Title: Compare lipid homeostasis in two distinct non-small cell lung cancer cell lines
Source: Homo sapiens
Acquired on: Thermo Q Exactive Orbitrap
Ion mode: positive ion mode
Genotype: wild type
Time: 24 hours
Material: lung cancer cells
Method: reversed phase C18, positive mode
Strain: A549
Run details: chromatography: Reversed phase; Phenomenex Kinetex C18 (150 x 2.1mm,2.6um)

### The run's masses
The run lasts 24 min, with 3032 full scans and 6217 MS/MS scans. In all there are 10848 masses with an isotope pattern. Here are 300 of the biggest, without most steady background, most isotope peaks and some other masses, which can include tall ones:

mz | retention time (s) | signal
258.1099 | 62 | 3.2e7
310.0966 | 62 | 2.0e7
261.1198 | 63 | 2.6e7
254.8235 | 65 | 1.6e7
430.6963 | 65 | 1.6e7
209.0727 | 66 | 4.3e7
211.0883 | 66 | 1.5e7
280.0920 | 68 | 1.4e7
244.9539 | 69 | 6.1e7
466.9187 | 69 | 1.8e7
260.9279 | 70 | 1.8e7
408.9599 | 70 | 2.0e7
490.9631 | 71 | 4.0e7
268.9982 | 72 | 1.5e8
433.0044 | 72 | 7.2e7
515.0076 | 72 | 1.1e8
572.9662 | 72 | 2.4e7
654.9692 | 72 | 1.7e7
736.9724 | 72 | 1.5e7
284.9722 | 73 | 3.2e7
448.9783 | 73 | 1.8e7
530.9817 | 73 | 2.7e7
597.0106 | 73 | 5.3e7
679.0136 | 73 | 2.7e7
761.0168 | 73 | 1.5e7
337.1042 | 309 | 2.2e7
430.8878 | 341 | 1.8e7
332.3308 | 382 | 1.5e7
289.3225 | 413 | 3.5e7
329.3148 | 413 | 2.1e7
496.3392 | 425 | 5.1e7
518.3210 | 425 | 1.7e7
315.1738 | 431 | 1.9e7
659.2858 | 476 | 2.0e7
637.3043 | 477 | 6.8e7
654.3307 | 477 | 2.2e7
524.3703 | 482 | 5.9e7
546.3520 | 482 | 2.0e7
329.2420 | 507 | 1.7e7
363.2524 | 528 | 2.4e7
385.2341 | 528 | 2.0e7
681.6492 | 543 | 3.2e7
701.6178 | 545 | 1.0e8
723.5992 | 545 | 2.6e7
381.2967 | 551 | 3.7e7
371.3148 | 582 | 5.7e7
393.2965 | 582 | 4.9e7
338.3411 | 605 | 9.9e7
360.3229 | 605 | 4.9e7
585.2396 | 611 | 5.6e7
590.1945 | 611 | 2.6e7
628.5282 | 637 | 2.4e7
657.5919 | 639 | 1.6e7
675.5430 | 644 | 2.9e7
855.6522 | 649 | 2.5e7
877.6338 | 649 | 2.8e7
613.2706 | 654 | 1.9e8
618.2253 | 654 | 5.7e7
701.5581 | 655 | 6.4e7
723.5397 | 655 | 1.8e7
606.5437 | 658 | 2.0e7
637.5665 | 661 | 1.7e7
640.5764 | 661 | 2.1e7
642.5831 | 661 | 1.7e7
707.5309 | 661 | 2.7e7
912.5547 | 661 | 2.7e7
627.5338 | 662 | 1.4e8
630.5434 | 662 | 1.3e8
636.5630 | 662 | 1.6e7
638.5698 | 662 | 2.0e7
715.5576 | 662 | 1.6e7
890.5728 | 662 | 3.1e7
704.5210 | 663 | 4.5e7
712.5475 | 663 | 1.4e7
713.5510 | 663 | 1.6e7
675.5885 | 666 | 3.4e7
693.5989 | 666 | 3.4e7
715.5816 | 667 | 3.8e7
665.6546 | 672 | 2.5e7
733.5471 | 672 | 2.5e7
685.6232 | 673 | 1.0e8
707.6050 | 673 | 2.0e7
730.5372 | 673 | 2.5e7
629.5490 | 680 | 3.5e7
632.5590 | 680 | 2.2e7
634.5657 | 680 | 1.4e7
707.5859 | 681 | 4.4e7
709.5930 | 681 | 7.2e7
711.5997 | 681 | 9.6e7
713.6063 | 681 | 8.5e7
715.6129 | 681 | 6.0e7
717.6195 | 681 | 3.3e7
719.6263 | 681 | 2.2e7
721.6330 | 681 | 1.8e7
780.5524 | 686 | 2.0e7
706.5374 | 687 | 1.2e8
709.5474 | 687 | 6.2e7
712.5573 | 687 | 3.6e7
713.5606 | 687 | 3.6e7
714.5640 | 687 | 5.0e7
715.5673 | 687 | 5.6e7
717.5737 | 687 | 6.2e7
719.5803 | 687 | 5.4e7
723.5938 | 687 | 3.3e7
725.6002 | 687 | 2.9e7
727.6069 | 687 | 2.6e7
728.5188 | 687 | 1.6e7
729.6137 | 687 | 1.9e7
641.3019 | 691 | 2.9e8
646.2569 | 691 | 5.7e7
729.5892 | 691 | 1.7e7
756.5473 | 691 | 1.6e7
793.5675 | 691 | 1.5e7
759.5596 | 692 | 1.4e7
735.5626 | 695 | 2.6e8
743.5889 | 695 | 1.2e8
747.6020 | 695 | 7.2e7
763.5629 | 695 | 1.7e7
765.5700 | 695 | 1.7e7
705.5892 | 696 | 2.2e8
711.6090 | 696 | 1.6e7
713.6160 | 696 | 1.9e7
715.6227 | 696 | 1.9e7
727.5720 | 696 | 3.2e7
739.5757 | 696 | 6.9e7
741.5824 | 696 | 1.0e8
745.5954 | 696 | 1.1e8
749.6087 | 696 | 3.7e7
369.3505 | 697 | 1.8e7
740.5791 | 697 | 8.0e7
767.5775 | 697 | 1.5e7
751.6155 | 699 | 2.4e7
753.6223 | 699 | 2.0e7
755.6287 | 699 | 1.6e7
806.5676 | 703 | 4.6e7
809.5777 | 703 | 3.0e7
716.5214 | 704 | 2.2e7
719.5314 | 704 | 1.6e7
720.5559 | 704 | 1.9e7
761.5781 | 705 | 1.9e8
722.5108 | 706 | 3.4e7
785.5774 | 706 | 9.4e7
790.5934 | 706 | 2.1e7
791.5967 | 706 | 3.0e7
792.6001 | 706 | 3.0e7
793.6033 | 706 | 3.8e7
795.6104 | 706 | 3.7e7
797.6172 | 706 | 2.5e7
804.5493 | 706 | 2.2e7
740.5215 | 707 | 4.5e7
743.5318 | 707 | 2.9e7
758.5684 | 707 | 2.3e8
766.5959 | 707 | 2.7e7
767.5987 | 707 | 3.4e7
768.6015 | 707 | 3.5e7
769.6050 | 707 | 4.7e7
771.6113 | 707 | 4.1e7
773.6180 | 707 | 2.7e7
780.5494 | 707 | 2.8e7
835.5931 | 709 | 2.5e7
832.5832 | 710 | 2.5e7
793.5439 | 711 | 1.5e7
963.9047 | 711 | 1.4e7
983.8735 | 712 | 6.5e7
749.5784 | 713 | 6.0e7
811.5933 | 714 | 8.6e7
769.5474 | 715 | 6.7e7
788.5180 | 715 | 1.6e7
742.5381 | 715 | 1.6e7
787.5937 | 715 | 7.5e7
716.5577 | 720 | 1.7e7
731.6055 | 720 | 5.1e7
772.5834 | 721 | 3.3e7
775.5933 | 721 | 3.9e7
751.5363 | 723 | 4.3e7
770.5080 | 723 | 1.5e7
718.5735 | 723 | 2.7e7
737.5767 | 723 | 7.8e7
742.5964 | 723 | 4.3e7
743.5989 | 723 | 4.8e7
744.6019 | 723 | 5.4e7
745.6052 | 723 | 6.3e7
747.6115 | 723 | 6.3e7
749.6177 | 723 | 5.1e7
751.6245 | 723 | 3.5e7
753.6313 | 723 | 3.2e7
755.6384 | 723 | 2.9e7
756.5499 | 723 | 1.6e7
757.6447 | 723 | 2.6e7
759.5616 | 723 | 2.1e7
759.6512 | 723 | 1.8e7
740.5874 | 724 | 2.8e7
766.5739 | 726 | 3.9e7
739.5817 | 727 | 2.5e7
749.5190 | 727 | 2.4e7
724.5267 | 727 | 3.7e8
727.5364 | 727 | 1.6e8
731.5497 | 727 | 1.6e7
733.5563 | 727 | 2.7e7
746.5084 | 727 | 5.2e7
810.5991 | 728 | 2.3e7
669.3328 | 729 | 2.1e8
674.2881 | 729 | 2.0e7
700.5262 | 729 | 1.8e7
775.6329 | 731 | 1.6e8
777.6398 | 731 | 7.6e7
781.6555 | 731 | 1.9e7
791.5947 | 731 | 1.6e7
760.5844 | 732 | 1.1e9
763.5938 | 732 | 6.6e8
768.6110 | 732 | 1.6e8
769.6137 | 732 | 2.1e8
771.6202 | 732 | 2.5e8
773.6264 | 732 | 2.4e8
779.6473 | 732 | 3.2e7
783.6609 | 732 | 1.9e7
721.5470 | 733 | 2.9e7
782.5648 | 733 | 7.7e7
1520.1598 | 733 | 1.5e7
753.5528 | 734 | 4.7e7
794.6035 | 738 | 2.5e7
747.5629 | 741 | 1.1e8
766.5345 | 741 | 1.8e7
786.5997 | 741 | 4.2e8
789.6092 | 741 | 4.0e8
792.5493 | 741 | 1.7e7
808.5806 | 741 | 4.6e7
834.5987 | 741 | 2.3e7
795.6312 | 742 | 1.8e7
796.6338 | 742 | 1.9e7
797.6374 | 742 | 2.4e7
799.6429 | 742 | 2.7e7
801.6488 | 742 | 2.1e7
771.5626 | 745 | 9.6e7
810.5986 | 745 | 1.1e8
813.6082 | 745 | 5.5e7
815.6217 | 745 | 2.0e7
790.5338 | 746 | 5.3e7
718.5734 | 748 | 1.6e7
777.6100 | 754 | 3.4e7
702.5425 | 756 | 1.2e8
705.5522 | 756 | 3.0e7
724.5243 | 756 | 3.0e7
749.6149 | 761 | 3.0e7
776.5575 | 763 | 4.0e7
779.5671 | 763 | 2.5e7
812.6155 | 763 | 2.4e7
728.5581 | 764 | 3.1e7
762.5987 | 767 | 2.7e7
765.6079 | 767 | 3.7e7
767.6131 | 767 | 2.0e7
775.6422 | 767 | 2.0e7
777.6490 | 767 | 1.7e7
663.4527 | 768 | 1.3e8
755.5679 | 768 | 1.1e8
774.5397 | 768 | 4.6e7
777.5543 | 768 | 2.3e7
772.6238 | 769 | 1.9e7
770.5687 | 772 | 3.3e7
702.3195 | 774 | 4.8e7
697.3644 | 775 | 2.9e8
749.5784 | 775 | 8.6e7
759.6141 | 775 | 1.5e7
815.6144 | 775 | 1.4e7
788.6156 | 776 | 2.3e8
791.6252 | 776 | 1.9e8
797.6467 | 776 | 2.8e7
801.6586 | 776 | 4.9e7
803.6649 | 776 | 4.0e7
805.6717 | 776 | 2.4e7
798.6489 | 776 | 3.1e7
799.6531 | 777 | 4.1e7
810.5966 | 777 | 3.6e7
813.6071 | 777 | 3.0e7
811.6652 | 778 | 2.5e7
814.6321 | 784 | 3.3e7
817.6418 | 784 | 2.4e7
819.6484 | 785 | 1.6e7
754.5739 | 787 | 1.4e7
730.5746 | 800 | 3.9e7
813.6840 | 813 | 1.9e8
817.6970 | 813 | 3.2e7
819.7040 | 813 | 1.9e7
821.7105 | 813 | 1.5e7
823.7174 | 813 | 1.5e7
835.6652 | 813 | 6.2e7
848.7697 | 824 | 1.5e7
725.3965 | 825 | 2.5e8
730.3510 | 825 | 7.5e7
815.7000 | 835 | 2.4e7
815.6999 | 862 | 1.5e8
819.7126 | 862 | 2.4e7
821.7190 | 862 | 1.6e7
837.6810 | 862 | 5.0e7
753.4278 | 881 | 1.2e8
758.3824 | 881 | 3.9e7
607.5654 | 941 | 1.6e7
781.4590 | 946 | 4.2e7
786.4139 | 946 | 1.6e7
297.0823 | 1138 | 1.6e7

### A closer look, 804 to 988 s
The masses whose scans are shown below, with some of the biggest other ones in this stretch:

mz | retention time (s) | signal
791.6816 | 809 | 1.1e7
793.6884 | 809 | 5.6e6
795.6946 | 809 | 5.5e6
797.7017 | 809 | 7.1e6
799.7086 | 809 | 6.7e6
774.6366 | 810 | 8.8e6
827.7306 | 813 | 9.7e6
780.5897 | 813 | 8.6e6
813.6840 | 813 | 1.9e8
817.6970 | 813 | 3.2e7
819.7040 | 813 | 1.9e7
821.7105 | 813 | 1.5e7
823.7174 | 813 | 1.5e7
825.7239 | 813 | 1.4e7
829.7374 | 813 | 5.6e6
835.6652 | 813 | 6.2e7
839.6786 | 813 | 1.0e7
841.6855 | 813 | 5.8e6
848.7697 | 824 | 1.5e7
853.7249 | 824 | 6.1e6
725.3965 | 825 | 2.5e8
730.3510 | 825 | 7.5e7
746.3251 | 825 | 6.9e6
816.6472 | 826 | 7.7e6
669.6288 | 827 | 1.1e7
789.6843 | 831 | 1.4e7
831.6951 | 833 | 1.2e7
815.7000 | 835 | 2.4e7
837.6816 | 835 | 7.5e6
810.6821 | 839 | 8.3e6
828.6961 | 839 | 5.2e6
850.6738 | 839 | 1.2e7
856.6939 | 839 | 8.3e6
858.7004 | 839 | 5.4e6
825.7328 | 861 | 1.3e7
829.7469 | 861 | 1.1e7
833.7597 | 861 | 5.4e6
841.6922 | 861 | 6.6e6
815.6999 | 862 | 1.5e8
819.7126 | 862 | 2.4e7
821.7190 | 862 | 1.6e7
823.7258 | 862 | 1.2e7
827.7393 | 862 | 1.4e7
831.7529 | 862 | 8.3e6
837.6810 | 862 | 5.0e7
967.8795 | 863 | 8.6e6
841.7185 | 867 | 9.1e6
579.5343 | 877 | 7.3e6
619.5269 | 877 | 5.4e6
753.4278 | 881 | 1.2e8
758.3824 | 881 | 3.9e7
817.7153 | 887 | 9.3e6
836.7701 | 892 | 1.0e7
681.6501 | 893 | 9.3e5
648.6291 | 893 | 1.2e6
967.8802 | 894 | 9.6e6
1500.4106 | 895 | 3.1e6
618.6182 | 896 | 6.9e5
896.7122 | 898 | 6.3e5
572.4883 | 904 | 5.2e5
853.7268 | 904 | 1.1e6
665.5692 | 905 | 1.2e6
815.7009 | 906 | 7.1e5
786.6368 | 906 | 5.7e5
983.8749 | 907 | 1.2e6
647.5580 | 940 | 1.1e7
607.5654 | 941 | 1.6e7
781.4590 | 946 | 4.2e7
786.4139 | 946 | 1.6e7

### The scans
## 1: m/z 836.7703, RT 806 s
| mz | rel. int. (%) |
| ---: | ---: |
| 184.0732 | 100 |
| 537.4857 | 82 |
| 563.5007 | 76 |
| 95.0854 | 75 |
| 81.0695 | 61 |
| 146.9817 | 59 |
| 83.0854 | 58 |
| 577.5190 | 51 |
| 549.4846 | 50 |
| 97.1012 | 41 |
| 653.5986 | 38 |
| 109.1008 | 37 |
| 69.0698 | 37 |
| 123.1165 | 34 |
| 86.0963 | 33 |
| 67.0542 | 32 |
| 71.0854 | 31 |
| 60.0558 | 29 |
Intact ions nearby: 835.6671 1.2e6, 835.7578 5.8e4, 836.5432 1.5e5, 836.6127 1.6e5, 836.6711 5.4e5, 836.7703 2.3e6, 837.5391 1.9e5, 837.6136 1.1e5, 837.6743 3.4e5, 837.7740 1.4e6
The ion is best explained as C52H102NO6+.
Fragment ions: m/z 577.5190 C37H69O4+; m/z 563.5007 C36H67O4+; m/z 549.4846 C35H65O4+; m/z 537.4857 C34H65O4+; m/z 123.1165 C9H15+; m/z 109.1008 C8H13+; m/z 97.1012 C7H13+; m/z 95.0854 C7H11+; m/z 86.0963 C5H12N+; m/z 83.0854 C6H11+; m/z 81.0695 C6H9+; m/z 71.0854 C5H11+; m/z 69.0698 C5H9+; m/z 67.0542 C5H7+

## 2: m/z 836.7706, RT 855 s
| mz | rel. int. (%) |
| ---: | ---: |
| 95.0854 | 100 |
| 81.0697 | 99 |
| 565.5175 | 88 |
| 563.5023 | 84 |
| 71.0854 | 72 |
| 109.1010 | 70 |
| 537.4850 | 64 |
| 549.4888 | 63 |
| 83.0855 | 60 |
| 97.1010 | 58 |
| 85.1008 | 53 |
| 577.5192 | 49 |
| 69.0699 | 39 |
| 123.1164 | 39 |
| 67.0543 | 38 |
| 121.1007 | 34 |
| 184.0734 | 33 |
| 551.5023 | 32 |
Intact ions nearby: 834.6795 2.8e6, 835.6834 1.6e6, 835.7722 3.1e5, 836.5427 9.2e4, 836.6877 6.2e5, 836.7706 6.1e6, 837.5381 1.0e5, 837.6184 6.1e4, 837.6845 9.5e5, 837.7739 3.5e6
Formula only (level 4): ion C52H102NO6+; adduct uncertain.
Fragment ions: m/z 577.5192 C37H69O4+; m/z 565.5175 C36H69O4+; m/z 563.5023 C36H67O4+; m/z 551.5023 C35H67O4+; m/z 549.4888 C35H65O4+; m/z 537.4850 C34H65O4+; m/z 123.1164 C9H15+; m/z 121.1007 C9H13+; m/z 109.1010 C8H13+; m/z 97.1010 C7H13+; m/z 95.0854 C7H11+; m/z 85.1008 C6H13+; m/z 83.0855 C6H11+; m/z 81.0697 C6H9+; m/z 71.0854 C5H11+; m/z 69.0699 C5H9+; m/z 67.0543 C5H7+

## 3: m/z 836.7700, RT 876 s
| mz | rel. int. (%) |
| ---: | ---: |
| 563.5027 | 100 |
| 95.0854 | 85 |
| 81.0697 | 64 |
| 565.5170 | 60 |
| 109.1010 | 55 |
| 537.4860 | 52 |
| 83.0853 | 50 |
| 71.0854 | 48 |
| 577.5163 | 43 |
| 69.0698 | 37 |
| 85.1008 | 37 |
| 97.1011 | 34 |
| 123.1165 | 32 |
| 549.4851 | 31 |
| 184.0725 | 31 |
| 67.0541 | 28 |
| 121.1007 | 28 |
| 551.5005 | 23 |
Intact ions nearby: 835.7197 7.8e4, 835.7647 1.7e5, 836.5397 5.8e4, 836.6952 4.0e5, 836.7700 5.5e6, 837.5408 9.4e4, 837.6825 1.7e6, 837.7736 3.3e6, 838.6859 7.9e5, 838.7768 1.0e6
[M+NH4]+ of TG 49:1, C52H98O6 (rule-based lipid annotation). Only the total of carbons and double bonds is known.
Fragment ions: m/z 577.5163 C37H69O4+; m/z 565.5170 C36H69O4+; m/z 563.5027 C36H67O4+; m/z 551.5005 C35H67O4+; m/z 549.4851 C35H65O4+; m/z 537.4860 C34H65O4+; m/z 123.1165 C9H15+; m/z 121.1007 C9H13+; m/z 109.1010 C8H13+; m/z 97.1011 C7H13+; m/z 95.0854 C7H11+; m/z 85.1008 C6H13+; m/z 83.0853 C6H11+; m/z 81.0697 C6H9+; m/z 71.0854 C5H11+; m/z 69.0698 C5H9+; m/z 67.0541 C5H7+

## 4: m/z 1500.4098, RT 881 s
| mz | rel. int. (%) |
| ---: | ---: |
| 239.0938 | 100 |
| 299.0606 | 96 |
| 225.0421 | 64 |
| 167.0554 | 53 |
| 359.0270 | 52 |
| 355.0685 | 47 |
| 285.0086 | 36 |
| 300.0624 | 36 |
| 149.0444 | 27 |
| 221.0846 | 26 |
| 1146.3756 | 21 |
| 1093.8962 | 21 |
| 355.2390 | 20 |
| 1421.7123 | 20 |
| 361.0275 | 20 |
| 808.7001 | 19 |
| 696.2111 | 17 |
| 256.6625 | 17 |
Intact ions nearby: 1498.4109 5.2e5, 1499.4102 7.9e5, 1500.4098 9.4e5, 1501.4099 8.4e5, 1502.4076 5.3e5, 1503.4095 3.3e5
Reads as siloxane background ion. Estimated probability 0.95.

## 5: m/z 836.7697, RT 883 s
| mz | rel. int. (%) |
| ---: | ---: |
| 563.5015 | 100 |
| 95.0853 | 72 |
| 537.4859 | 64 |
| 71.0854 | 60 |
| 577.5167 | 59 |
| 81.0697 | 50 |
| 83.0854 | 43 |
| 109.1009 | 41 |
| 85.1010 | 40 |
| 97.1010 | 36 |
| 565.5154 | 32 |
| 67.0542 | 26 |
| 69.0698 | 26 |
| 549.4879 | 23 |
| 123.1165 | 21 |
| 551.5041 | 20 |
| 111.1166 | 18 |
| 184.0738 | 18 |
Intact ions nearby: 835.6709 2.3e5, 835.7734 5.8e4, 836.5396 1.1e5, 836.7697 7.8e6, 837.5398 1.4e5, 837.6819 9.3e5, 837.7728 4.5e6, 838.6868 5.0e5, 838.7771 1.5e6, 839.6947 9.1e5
[M+NH4]+ of TG 49:1, C52H98O6 (rule-based lipid annotation).
Fragment ions: m/z 577.5167 C37H69O4+; m/z 565.5154 C36H69O4+; m/z 563.5015 C36H67O4+; m/z 551.5041 C35H67O4+; m/z 549.4879 C35H65O4+; m/z 537.4859 C34H65O4+; m/z 123.1165 C9H15+; m/z 111.1166 C8H15+; m/z 109.1009 C8H13+; m/z 97.1010 C7H13+; m/z 95.0853 C7H11+; m/z 85.1010 C6H13+; m/z 83.0854 C6H11+; m/z 81.0697 C6H9+; m/z 71.0854 C5H11+; m/z 69.0698 C5H9+; m/z 67.0542 C5H7+

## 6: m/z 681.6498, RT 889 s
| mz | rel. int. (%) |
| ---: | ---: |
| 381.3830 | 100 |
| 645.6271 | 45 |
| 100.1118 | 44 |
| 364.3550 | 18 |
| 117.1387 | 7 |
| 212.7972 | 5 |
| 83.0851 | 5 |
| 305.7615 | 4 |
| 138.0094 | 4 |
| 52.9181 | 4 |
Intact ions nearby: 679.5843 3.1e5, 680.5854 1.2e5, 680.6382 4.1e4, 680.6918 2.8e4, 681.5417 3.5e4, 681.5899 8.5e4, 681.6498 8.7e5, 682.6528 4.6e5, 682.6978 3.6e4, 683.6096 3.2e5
Ion C42H85N2O4+, likely [M+H]+ of C42H84N2O4; structure open. Estimated probability 0.99. Likely class: Fatty Acyls.
Fragment ions: m/z 645.6271 C42H81N2O2+ (2 H2O lost); m/z 381.3830 C24H49N2O+; m/z 364.3550 C24H46NO+; m/z 117.1387 C6H17N2+; m/z 100.1118 C6H14N+; m/z 83.0851 C6H11+

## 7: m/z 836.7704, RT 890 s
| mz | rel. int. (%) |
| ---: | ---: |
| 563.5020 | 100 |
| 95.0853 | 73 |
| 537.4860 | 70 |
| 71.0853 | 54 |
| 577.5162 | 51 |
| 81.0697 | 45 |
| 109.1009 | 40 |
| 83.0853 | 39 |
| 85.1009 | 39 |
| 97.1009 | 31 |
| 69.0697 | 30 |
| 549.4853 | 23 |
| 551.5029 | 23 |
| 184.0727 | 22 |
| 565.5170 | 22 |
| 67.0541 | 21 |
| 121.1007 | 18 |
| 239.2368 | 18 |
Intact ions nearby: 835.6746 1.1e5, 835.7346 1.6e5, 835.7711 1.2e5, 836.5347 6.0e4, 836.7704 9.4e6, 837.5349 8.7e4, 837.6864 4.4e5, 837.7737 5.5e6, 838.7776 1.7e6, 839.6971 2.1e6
Level 3: TG 49:1 | C52H98O6 | [M+NH4]+.
Fragment ions: m/z 577.5162 C37H69O4+; m/z 565.5170 C36H69O4+; m/z 563.5020 C36H67O4+; m/z 551.5029 C35H67O4+; m/z 549.4853 C35H65O4+; m/z 537.4860 C34H65O4+; m/z 239.2368 C16H31O+; m/z 121.1007 C9H13+; m/z 109.1009 C8H13+; m/z 97.1009 C7H13+; m/z 95.0853 C7H11+; m/z 85.1009 C6H13+; m/z 83.0853 C6H11+; m/z 81.0697 C6H9+; m/z 71.0853 C5H11+; m/z 69.0697 C5H9+; m/z 67.0541 C5H7+

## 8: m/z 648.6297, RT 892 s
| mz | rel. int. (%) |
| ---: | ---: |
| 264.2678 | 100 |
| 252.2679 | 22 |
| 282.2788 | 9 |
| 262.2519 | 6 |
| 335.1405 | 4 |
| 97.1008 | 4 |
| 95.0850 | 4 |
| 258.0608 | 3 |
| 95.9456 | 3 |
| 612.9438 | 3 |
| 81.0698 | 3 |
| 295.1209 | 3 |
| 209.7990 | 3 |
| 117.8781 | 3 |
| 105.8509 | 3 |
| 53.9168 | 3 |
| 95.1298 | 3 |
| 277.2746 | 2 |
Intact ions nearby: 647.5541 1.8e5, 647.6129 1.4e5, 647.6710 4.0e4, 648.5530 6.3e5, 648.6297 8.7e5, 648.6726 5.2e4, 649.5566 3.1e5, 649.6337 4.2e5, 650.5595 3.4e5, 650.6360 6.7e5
The fragments point to ceramide: Cer 18:1;O2/24:1, C42H81NO3, [M+H]+.
Fragment ions: m/z 282.2788 C18H36NO+; m/z 264.2678 C18H34N+; m/z 262.2519 C18H32N+; m/z 252.2679 C17H34N+

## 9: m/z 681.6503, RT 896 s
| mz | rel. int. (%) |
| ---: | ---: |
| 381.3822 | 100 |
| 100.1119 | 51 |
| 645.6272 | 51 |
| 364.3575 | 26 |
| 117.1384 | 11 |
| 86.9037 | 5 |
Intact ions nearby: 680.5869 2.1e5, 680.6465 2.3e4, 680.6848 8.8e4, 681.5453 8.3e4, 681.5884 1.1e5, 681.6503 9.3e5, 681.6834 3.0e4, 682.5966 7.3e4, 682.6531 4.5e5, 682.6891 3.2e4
Composition C42H85N2O4+; not identified further. Estimated probability 1.00.
Fragment ions: m/z 645.6272 C42H81N2O2+ (2 H2O lost); m/z 381.3822 C24H49N2O+; m/z 364.3575 C24H46NO+; m/z 117.1384 C6H17N2+; m/z 100.1119 C6H14N+

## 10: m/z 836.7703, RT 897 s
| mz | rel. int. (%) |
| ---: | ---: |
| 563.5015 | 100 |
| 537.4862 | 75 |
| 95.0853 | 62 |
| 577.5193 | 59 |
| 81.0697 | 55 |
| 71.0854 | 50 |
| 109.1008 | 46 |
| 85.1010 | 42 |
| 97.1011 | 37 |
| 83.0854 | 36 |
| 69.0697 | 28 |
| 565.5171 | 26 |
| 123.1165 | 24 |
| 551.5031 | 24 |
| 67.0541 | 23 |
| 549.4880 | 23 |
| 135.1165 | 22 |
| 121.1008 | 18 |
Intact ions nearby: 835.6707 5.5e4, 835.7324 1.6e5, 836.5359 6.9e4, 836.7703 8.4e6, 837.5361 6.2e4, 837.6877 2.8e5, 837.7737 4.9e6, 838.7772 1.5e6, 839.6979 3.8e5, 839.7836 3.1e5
triacylglycerol; TG 49:1; C52H98O6; [M+NH4]+. Only the total of carbons and double bonds is known.
Fragment ions: m/z 577.5193 C37H69O4+; m/z 565.5171 C36H69O4+; m/z 563.5015 C36H67O4+; m/z 551.5031 C35H67O4+; m/z 549.4880 C35H65O4+; m/z 537.4862 C34H65O4+; m/z 135.1165 C10H15+; m/z 123.1165 C9H15+; m/z 121.1008 C9H13+; m/z 109.1008 C8H13+; m/z 97.1011 C7H13+; m/z 95.0853 C7H11+; m/z 85.1010 C6H13+; m/z 83.0854 C6H11+; m/z 81.0697 C6H9+; m/z 71.0854 C5H11+; m/z 69.0697 C5H9+; m/z 67.0541 C5H7+

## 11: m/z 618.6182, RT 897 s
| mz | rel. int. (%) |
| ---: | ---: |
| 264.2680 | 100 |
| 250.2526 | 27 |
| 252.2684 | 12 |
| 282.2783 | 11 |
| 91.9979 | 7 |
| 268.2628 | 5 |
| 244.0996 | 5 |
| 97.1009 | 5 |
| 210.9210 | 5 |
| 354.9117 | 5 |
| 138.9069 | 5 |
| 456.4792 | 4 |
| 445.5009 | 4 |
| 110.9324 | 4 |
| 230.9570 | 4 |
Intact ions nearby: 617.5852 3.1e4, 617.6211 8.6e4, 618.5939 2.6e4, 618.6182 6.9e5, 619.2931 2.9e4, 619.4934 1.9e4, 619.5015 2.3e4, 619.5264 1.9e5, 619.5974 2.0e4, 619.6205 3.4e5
The fragments point to ceramide: Cer 18:1;O2/23:0, C41H81NO3, [M+H-H2O]+.
Fragment ions: m/z 282.2783 C18H36NO+; m/z 268.2628 C17H34NO+; m/z 264.2680 C18H34N+; m/z 252.2684 C17H34N+; m/z 250.2526 C17H32N+; m/z 97.1009 C7H13+

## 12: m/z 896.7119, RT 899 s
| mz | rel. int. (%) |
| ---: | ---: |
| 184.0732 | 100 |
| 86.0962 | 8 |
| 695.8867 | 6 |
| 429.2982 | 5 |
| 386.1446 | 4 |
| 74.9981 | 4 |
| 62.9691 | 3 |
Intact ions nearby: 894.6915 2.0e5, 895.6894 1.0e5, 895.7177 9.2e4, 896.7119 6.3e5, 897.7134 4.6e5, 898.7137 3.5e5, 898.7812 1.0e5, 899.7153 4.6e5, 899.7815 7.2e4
[M+H]+ of PC 44:3, C52H98NO8P (rule-based lipid annotation).
Fragment ions: m/z 184.0732 C5H15NO4P+; m/z 86.0962 C5H12N+

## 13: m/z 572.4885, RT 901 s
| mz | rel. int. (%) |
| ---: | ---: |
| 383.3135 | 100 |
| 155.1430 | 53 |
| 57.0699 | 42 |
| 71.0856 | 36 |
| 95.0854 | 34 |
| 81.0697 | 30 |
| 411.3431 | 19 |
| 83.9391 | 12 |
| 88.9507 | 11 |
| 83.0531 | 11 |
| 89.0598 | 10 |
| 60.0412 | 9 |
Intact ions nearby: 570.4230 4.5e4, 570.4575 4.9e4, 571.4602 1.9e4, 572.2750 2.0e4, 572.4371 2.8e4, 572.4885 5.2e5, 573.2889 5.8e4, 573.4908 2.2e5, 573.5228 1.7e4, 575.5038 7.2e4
Level 3: TG 30:0 | C33H62O6 | [M+NH4]+.
Fragment ions: m/z 383.3135 C23H43O4+; m/z 155.1430 C10H19O+; m/z 95.0854 C7H11+; m/z 81.0697 C6H9+; m/z 71.0856 C5H11+; m/z 57.0699 C4H9+

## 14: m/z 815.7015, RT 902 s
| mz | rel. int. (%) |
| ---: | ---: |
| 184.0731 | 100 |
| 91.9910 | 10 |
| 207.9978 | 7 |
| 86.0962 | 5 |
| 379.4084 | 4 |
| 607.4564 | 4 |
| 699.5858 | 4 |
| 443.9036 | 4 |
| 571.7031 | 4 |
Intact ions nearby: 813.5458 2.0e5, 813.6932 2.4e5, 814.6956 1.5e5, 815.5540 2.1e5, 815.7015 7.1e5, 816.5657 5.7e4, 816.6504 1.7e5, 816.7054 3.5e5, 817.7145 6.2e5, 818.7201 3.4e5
Fragments are those of a sphingomyelin. Mass fits SM 42:1;O2, C47H95N2O6P, as [M+H]+. Sum composition; the individual chains are not resolved.
Fragment ions: m/z 184.0731 C5H15NO4P+; m/z 86.0962 C5H12N+

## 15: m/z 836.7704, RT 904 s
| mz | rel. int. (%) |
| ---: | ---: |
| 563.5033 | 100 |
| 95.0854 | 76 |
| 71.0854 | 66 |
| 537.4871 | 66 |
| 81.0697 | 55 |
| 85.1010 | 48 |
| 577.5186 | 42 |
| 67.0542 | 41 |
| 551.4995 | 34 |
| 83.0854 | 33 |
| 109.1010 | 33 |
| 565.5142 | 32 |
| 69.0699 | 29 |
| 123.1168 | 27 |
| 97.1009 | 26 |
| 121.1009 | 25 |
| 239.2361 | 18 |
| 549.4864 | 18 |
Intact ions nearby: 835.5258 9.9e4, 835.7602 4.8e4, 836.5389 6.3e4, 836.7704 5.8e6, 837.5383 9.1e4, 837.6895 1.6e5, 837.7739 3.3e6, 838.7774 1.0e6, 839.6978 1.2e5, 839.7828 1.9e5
Lipid: TG 49:1 (C52H98O6, [M+NH4]+).
Fragment ions: m/z 577.5186 C37H69O4+; m/z 563.5033 C36H67O4+; m/z 549.4864 C35H65O4+; m/z 537.4871 C34H65O4+; m/z 239.2361 C16H31O+; m/z 123.1168 C9H15+; m/z 121.1009 C9H13+; m/z 109.1010 C8H13+; m/z 97.1009 C7H13+; m/z 95.0854 C7H11+; m/z 85.1010 C6H13+; m/z 83.0854 C6H11+; m/z 81.0697 C6H9+; m/z 71.0854 C5H11+; m/z 69.0699 C5H9+; m/z 67.0542 C5H7+

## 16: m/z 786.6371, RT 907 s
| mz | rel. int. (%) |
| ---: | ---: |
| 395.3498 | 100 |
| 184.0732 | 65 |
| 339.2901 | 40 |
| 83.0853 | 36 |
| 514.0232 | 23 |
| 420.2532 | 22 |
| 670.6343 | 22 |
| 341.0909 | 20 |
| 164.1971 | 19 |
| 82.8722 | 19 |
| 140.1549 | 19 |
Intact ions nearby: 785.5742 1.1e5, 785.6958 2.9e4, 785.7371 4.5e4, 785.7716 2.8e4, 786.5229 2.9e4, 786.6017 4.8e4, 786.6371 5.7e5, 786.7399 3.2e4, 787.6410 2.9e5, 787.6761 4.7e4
Composition C45H89NO7P+; not identified further. Estimated probability 1.00. Likely class: Glycerophospholipids.
Fragment ions: m/z 395.3498 C25H47O3+; m/z 339.2901 C21H39O3+; m/z 184.0732 C5H15NO4P+; m/z 83.0853 C6H11+

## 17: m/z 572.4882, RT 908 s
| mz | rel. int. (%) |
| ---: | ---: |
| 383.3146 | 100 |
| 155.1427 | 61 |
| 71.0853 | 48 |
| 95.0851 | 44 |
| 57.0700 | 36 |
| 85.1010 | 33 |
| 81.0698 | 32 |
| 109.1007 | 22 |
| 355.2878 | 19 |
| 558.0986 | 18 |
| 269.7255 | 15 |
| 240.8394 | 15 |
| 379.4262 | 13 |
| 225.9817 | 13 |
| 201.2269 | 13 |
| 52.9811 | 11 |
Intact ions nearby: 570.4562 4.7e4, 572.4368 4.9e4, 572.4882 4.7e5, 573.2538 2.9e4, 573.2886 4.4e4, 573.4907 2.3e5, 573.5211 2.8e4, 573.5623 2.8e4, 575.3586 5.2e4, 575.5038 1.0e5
Level 3: TG 30:0 | C33H62O6 | [M+NH4]+.
Fragment ions: m/z 383.3146 C23H43O4+; m/z 155.1427 C10H19O+; m/z 109.1007 C8H13+; m/z 95.0851 C7H11+; m/z 85.1010 C6H13+; m/z 81.0698 C6H9+; m/z 71.0853 C5H11+; m/z 57.0700 C4H9+

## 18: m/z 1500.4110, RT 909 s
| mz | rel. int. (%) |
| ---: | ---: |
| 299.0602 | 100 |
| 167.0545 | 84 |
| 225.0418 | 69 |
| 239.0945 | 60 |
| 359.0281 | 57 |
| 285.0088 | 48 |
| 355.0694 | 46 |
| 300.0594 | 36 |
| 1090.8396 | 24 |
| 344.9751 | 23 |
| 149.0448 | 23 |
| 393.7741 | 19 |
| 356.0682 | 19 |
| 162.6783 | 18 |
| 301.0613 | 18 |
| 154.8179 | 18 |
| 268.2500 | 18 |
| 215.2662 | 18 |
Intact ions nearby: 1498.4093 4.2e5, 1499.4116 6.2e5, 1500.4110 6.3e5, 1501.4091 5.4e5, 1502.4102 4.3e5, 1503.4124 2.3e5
Reads as siloxane background ion. Estimated probability 0.95.

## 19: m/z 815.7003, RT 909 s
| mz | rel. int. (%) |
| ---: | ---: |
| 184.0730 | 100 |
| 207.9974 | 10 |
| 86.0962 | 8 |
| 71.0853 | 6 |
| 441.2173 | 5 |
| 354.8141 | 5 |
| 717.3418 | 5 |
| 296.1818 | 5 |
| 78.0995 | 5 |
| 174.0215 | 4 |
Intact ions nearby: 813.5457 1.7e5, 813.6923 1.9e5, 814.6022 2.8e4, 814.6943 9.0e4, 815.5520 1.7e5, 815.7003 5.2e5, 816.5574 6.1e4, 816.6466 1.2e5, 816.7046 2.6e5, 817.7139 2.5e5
Level 3: SM 42:1;O2 | C47H95N2O6P | [M+H]+.
Fragment ions: m/z 184.0730 C5H15NO4P+; m/z 86.0962 C5H12N+; m/z 71.0853 C5H11+

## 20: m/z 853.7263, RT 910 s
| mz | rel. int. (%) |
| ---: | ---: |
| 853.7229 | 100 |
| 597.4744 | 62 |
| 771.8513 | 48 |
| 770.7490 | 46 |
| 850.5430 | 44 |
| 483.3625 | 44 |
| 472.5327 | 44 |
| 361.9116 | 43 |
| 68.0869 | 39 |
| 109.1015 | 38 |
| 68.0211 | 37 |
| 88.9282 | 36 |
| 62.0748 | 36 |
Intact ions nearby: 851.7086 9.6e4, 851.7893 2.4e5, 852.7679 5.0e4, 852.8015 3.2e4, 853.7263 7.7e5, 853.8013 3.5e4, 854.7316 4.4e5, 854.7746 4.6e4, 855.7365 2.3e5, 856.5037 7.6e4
Composition C53H98NaO6+; not identified further. This ion alone may not settle the call. Much of the strong signal is not assigned to this ion.

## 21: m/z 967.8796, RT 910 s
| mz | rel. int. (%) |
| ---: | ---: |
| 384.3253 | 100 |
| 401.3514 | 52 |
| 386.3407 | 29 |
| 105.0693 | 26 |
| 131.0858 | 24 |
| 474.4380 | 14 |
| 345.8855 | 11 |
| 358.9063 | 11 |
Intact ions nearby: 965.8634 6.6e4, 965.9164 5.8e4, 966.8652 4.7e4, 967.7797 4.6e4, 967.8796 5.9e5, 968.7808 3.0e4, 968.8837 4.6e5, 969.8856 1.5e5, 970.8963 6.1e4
Low-mass fragments fit 131.0858 C10H11+, 105.0693 C8H9+.

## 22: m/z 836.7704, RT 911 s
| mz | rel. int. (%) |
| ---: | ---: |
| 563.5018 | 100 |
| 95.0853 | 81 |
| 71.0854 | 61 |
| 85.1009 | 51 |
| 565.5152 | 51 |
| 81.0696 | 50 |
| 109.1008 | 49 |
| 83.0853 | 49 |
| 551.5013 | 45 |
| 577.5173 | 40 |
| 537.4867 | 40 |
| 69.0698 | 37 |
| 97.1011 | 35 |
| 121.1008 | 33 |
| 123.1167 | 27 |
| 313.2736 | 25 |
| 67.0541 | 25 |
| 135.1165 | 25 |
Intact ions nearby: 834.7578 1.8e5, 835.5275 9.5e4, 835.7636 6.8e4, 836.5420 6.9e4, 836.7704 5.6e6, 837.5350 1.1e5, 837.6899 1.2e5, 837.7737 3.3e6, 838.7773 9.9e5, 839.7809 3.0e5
Level 3: TG 49:1 | C52H98O6 | [M+NH4]+.
Fragment ions: m/z 577.5173 C37H69O4+; m/z 563.5018 C36H67O4+; m/z 551.5013 C35H67O4+; m/z 537.4867 C34H65O4+; m/z 313.2736 C19H37O3+; m/z 135.1165 C10H15+; m/z 123.1167 C9H15+; m/z 121.1008 C9H13+; m/z 109.1008 C8H13+; m/z 97.1011 C7H13+; m/z 95.0853 C7H11+; m/z 85.1009 C6H13+; m/z 83.0853 C6H11+; m/z 81.0696 C6H9+; m/z 71.0854 C5H11+; m/z 69.0698 C5H9+; m/z 67.0541 C5H7+

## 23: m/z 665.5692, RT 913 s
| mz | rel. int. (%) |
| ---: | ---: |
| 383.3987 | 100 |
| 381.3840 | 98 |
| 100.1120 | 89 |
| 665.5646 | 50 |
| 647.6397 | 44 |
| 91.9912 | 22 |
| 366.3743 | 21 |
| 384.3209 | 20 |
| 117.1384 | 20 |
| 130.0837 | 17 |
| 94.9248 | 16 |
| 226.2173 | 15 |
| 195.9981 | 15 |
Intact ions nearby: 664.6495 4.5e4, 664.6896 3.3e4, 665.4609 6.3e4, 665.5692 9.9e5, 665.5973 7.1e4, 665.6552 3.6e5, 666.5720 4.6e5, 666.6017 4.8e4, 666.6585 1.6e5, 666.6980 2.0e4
Low-mass fragments fit 117.1384 C6H17N2+, 100.1120 C6H14N+.

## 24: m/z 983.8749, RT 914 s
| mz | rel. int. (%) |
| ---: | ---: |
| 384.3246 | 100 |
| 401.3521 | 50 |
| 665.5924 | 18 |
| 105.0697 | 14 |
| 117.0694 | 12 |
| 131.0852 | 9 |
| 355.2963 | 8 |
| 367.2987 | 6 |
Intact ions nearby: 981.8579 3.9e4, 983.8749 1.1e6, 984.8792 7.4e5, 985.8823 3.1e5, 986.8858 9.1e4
Low-mass fragments fit 131.0852 C10H11+, 117.0694 C9H9+, 105.0697 C8H9+.

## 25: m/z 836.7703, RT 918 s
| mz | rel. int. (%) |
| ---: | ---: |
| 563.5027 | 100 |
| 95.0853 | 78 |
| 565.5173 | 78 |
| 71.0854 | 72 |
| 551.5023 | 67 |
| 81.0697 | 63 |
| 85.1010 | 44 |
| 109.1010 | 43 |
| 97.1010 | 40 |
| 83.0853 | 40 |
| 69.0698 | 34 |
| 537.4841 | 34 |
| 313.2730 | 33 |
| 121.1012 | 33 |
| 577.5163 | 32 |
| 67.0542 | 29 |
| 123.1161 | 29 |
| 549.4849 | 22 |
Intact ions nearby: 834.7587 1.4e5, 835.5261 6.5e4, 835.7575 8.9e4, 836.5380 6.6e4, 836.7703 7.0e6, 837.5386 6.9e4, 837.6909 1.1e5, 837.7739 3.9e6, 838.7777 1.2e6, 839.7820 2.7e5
Level 3: TG 49:1 | C52H98O6 | [M+NH4]+.
Fragment ions: m/z 577.5163 C37H69O4+; m/z 565.5173 C36H69O4+; m/z 563.5027 C36H67O4+; m/z 551.5023 C35H67O4+; m/z 549.4849 C35H65O4+; m/z 313.2730 C19H37O3+; m/z 123.1161 C9H15+; m/z 121.1012 C9H13+; m/z 109.1010 C8H13+; m/z 97.1010 C7H13+; m/z 95.0853 C7H11+; m/z 85.1010 C6H13+; m/z 83.0853 C6H11+; m/z 81.0697 C6H9+; m/z 71.0854 C5H11+; m/z 69.0698 C5H9+; m/z 67.0542 C5H7+

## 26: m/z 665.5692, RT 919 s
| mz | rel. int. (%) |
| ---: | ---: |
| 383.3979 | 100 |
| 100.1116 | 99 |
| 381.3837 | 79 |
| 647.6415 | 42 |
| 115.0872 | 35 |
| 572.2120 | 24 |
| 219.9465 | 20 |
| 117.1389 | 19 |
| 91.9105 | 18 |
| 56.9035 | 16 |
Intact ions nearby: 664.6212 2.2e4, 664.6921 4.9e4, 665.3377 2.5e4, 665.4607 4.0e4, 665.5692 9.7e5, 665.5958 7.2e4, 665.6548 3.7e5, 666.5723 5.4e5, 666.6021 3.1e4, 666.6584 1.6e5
Low-mass fragments fit 117.1389 C6H17N2+, 100.1116 C6H14N+.

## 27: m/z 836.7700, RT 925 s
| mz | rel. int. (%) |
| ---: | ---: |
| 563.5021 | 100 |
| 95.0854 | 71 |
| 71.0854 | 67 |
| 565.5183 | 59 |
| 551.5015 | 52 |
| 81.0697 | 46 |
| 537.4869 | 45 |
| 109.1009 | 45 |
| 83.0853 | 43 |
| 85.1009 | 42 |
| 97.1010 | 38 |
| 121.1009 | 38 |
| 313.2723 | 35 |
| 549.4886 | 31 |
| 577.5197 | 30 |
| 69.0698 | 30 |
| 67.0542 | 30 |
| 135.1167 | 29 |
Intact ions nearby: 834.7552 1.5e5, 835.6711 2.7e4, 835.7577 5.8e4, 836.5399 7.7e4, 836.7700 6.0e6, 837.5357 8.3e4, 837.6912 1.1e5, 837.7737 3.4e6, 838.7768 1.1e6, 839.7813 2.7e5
Level 3: TG 49:1 | C52H98O6 | [M+NH4]+.
Fragment ions: m/z 577.5197 C37H69O4+; m/z 565.5183 C36H69O4+; m/z 563.5021 C36H67O4+; m/z 551.5015 C35H67O4+; m/z 549.4886 C35H65O4+; m/z 537.4869 C34H65O4+; m/z 313.2723 C19H37O3+; m/z 135.1167 C10H15+; m/z 121.1009 C9H13+; m/z 109.1009 C8H13+; m/z 97.1010 C7H13+; m/z 95.0854 C7H11+; m/z 85.1009 C6H13+; m/z 83.0853 C6H11+; m/z 81.0697 C6H9+; m/z 71.0854 C5H11+; m/z 69.0698 C5H9+; m/z 67.0542 C5H7+

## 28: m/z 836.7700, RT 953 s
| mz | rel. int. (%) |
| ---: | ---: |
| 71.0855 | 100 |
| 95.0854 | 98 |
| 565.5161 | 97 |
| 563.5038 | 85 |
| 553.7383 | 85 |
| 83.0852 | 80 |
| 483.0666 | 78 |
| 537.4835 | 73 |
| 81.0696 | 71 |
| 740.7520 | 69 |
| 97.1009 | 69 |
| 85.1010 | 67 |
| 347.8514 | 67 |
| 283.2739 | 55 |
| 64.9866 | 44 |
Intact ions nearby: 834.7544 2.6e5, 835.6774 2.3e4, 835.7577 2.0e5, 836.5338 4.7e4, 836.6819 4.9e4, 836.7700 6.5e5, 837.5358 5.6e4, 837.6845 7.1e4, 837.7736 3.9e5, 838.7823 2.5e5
Best ion formula, uncertain: C52H102NO6+.
Fragment ions: m/z 565.5161 C36H69O4+; m/z 563.5038 C36H67O4+; m/z 97.1009 C7H13+; m/z 95.0854 C7H11+; m/z 85.1010 C6H13+; m/z 83.0852 C6H11+; m/z 81.0696 C6H9+; m/z 71.0855 C5H11+

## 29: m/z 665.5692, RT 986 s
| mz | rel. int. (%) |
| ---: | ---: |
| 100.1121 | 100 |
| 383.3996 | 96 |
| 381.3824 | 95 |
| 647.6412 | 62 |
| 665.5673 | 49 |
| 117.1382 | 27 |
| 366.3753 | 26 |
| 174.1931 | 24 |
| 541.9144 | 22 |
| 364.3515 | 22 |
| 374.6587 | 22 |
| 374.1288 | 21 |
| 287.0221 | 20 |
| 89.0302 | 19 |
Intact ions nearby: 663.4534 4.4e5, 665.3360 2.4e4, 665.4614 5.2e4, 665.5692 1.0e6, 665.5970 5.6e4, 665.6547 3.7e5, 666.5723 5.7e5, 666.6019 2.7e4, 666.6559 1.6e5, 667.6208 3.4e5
Low-mass fragments fit 117.1382 C6H17N2+, 100.1121 C6H14N+.

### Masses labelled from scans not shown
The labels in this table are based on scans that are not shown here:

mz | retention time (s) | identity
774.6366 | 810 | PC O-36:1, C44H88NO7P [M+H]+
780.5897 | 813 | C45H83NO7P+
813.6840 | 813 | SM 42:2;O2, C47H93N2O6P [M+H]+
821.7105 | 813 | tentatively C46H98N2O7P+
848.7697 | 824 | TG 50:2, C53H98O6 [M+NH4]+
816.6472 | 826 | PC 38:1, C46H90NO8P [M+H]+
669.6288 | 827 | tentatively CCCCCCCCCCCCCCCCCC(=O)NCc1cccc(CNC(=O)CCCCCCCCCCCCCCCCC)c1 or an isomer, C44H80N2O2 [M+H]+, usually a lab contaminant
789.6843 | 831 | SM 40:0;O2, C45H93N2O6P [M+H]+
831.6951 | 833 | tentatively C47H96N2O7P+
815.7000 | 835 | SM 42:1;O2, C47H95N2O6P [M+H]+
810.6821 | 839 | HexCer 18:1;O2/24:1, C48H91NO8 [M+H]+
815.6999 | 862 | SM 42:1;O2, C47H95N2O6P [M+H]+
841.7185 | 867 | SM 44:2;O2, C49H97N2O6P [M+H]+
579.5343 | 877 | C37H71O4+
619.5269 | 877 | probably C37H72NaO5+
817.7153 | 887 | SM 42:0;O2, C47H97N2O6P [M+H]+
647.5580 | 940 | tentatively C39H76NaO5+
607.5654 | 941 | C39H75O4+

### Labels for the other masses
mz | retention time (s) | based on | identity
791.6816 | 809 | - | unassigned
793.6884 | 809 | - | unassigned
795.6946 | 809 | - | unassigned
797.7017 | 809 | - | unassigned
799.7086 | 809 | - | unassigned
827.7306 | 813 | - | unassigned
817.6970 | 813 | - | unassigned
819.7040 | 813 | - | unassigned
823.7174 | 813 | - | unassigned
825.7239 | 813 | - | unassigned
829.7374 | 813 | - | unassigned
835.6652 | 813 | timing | probably [M+Na]+ of the molecule that gives 813.6840 (SM 42:2;O2)
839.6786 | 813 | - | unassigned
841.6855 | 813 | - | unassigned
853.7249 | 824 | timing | probably [M+Na]+ of the molecule that gives 848.7697 (TG 50:2)
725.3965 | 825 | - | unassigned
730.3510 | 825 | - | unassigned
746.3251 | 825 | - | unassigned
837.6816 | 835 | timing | probably [M+Na]+ of the molecule that gives 815.7000 (SM 42:1;O2)
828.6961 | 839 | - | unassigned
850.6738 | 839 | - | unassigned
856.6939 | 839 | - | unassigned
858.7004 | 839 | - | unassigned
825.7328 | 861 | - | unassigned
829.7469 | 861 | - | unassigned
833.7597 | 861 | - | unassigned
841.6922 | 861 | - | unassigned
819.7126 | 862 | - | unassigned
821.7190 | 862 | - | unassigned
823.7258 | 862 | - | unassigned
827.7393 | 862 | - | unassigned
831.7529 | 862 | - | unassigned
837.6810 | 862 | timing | probably [M+Na]+ of the molecule that gives 815.6999 (SM 42:1;O2)
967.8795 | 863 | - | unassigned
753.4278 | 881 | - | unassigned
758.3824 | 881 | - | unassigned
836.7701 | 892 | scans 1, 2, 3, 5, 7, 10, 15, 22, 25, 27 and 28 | TG 49:1, C52H98O6 [M+NH4]+
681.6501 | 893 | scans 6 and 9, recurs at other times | probably C42H84N2O4 [M+H]+ (perhaps background, or a peak's tail)
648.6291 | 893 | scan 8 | Cer 18:1;O2/24:1, C42H81NO3 [M+H]+
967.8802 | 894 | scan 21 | unassigned
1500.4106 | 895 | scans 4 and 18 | probably a siloxane background ion
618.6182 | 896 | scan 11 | Cer 18:1;O2/23:0, C41H81NO3 [M+H-H2O]+
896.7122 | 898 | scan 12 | PC 44:3, C52H98NO8P [M+H]+
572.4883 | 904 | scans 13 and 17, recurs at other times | TG 30:0, C33H62O6 [M+NH4]+ (perhaps background, or a peak's tail)
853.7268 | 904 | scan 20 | probably C53H98NaO6+ (the spectrum may be mixed)
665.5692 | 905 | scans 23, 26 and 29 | unassigned
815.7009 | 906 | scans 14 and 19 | SM 42:1;O2, C47H95N2O6P [M+H]+
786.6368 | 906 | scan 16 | C45H89NO7P+
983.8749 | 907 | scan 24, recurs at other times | unassigned (perhaps background, or a peak's tail)
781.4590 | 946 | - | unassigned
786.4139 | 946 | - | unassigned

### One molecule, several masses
- At 813 s, 2 masses probably come from one molecule, SM 42:2;O2 (C47H93N2O6P): 813.6840 [M+H]+ and 835.6652 [M+Na]+.
- At 824 s, 2 masses probably come from one molecule, TG 50:2 (C53H98O6): 848.7697 [M+NH4]+ and 853.7249 [M+Na]+.
- At 835 s, 2 masses probably come from one molecule, SM 42:1;O2 (C47H95N2O6P): 815.7000 [M+H]+ and 837.6816 [M+Na]+.
- At 862 s, 2 masses probably come from one molecule, SM 42:1;O2 (C47H95N2O6P): 815.6999 [M+H]+ and 837.6810 [M+Na]+.